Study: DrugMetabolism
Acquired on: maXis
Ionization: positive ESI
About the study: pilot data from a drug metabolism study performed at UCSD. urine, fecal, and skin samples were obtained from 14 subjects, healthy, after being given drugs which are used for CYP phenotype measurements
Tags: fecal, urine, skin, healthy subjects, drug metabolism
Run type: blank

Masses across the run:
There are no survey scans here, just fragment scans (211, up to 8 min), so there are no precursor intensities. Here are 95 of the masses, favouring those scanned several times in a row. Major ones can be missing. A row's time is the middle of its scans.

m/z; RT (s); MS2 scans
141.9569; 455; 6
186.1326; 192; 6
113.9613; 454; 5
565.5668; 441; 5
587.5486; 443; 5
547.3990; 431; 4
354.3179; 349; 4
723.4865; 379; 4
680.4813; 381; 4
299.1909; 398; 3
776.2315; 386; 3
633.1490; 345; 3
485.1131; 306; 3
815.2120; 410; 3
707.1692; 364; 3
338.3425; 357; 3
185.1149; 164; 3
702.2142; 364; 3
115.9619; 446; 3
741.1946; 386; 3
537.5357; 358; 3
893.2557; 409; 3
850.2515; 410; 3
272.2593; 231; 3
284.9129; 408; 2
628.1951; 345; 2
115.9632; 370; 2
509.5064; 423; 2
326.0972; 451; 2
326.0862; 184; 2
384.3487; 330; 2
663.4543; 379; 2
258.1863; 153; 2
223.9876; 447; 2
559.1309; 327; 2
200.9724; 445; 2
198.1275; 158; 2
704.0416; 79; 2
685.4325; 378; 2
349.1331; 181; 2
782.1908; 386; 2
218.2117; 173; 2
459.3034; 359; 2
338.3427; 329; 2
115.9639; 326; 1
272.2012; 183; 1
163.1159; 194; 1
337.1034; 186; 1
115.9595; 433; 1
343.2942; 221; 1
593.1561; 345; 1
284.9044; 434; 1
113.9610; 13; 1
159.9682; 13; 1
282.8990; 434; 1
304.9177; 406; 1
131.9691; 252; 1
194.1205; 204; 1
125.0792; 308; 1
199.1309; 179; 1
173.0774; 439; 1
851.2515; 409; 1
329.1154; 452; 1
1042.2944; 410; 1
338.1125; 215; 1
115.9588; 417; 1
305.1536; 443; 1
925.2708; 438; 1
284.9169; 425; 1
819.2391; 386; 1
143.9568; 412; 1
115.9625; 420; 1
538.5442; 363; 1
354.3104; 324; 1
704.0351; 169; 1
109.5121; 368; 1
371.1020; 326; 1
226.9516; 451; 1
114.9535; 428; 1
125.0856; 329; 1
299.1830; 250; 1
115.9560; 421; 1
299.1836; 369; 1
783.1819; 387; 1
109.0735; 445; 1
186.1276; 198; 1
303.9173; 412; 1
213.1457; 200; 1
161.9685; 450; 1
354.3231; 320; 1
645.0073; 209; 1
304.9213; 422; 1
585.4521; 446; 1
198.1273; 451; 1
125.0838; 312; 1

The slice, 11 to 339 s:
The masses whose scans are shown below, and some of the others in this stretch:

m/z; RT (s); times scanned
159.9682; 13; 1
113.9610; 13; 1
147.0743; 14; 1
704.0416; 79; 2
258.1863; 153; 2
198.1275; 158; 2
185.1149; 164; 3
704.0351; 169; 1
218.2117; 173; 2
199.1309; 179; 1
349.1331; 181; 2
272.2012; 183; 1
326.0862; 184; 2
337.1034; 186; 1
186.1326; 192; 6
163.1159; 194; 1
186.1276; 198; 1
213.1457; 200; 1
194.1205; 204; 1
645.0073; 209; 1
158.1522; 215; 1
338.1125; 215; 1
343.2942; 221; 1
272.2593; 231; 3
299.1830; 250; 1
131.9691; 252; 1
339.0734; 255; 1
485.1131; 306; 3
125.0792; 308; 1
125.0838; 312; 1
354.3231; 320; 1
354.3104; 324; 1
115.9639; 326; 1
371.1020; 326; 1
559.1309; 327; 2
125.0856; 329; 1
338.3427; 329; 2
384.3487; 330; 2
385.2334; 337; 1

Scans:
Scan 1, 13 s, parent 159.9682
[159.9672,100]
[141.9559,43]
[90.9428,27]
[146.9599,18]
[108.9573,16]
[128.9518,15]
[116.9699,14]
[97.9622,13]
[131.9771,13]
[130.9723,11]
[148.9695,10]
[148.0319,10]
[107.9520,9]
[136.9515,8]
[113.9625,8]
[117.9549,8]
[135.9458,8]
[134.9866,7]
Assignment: Likely inorganic or metal-containing ion. This scan alone may not settle the call.

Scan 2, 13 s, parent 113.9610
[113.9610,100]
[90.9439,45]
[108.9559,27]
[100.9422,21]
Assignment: Likely inorganic or metal-containing ion.

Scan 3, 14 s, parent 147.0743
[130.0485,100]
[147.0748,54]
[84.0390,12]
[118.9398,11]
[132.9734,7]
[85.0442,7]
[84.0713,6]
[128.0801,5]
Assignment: Best ion formula, uncertain: C3H12N2NaO3+. This ion alone may not settle the call.
Assigned peaks:
  130.0485 = C3H9NNaO3+ loss of NH3
  147.0748 = C3H12N2NaO3+ precursor

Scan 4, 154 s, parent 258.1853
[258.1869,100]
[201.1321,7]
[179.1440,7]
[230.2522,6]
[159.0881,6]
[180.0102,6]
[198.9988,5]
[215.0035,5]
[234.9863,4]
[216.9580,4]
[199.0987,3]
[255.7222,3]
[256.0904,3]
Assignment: Composition C17H24NO+; not identified further. This scan alone may not settle the call.

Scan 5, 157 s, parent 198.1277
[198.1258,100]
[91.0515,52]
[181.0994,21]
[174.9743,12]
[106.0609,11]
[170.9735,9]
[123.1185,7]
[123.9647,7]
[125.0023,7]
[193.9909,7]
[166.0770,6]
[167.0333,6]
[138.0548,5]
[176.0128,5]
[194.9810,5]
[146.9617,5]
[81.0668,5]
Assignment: Composition C14H16N+; not identified further.

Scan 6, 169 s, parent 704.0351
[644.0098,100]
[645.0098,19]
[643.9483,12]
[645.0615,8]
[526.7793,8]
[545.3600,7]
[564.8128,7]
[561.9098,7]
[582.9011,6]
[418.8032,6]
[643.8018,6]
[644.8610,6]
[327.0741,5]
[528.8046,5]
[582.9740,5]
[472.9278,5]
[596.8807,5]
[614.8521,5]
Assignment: Neutral losses: C2H4O2 to 644.0098. Tentative formulas, best first: C19H22F3NO22P+, score 1.00. Assuming C19H22F3NO22P+: fragment formulas: 645.0098 C17H20F2O22P+, 561.9098 C10H7F2NO22P+.

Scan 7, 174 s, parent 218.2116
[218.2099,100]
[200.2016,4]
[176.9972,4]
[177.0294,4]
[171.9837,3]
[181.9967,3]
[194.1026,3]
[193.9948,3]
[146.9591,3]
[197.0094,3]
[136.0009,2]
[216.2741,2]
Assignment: Composition C12H28NO2+; not identified further. This scan alone may not settle the call.

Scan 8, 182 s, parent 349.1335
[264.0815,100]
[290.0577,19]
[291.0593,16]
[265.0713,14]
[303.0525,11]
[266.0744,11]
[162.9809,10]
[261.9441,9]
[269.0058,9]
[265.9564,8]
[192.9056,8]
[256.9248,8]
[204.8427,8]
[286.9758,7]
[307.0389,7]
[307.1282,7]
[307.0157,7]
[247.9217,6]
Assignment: [M+H]+ of C16H20N4O3S; best candidate, uncertain: Torasemide, Cc1cccc(Nc2ccncc2S(=O)(=O)NC(=O)NC(C)C)c1. Likely class: Pyridines and derivatives.
Assigned peaks:
  264.0815 = C12H14N3O2S+ loss of C4H7NO
  266.0744 = C15H12N3S+
  290.0577 = C13H12N3O3S+ loss of C3H9N
Possible structures for C16H20N4O3S [M+H]+ (probability):
  Torasemide, Cc1cccc(Nc2ccncc2S(=O)(=O)NC(=O)NC(C)C)c1 (58%)
  Cc1ccccc1Nc1ccncc1S(=O)(=O)NC(=O)NC(C)C (5%)
  not listed (37%)

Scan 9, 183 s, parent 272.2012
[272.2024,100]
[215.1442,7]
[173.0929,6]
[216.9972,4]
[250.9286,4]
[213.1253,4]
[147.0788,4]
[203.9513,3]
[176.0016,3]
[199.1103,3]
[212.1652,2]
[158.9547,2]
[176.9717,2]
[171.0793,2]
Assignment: Composition C18H26NO+; not identified further.

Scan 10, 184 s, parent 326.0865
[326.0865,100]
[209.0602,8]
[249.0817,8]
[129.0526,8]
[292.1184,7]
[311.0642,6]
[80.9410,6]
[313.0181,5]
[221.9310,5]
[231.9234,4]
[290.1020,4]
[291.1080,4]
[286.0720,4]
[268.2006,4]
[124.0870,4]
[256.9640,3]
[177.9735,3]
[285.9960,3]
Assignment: Best ion formula, uncertain: C18H14ClFN3+.

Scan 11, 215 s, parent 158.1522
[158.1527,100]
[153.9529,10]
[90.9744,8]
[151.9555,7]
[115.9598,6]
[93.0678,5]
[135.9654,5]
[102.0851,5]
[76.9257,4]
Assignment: Best ion formula, uncertain: C9H20NO+. This scan alone may not settle the call.

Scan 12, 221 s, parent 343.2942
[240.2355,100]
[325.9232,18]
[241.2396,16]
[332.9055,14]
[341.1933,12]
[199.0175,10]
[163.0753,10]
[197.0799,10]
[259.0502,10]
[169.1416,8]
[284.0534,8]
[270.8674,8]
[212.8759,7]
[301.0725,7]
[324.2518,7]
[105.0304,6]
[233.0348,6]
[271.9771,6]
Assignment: Best ion formula, uncertain: C19H39N2O3+. Much of the strong signal is not assigned to this ion.

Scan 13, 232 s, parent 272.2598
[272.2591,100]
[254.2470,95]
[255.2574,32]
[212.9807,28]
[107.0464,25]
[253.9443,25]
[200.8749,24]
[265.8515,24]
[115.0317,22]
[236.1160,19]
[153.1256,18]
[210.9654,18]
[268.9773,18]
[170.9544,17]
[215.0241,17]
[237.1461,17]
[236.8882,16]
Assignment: Composition C16H34NO2+; not identified further. This scan alone may not settle the call.

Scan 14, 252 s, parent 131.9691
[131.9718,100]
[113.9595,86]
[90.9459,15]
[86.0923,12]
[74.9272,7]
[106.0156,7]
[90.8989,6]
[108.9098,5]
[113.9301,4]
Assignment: Likely inorganic or metal-containing ion.

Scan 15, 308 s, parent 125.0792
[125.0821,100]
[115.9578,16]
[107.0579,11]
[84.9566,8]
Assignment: Likely inorganic or metal-containing ion. This scan alone may not settle the call.

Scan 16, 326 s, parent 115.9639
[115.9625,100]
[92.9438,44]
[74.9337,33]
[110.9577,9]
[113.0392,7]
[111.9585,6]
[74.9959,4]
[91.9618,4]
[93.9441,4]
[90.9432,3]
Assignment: Likely inorganic or metal-containing ion.

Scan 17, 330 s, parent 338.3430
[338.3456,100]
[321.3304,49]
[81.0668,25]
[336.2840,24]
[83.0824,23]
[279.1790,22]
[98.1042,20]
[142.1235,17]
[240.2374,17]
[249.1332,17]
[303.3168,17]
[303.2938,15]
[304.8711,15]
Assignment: Best ion formula, uncertain: C22H44NO+. This scan alone may not settle the call.

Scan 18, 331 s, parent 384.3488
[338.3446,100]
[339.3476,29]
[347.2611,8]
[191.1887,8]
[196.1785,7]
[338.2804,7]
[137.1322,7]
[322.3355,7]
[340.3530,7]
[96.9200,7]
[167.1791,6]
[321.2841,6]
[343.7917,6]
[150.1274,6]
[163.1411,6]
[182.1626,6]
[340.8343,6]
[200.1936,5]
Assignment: Composition C23H46NO3+; not identified further. This scan alone may not settle the call.

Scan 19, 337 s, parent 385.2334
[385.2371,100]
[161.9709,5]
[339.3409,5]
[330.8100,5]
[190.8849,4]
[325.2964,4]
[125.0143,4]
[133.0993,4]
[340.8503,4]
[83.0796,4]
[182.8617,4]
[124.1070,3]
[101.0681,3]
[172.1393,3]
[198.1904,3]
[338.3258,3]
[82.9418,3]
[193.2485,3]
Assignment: Best ion formula, uncertain: C22H34NaO4+. This ion alone may not settle the call.

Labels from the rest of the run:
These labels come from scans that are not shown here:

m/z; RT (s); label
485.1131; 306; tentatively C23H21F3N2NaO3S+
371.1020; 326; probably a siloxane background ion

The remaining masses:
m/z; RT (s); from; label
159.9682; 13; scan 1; probably an inorganic or metal-containing ion
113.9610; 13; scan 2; probably an inorganic or metal-containing ion
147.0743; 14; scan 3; tentatively C3H12N2NaO3+
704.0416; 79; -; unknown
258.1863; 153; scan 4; probably C17H24NO+
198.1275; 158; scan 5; probably C14H16N+
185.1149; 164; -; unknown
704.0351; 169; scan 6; unknown
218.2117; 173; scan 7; probably C12H28NO2+
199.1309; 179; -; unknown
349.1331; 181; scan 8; tentatively Torasemide, C16H20N4O3S [M+H]+
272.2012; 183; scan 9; probably C18H26NO+
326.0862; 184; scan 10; tentatively C18H14ClFN3+
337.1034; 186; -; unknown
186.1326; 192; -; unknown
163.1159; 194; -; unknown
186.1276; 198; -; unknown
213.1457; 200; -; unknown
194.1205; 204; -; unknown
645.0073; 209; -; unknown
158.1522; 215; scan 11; tentatively C9H20NO+
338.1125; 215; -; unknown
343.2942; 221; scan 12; tentatively C19H39N2O3+ (the spectrum may be mixed)
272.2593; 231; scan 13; probably C16H34NO2+
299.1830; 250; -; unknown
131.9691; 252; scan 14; probably an inorganic or metal-containing ion
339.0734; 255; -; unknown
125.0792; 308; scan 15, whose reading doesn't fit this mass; unknown
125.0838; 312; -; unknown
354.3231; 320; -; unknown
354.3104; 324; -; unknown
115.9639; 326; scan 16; probably an inorganic or metal-containing ion
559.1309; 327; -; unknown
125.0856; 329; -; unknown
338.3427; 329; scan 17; tentatively C22H44NO+
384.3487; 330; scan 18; probably C23H46NO3+
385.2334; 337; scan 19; tentatively C22H34NaO4+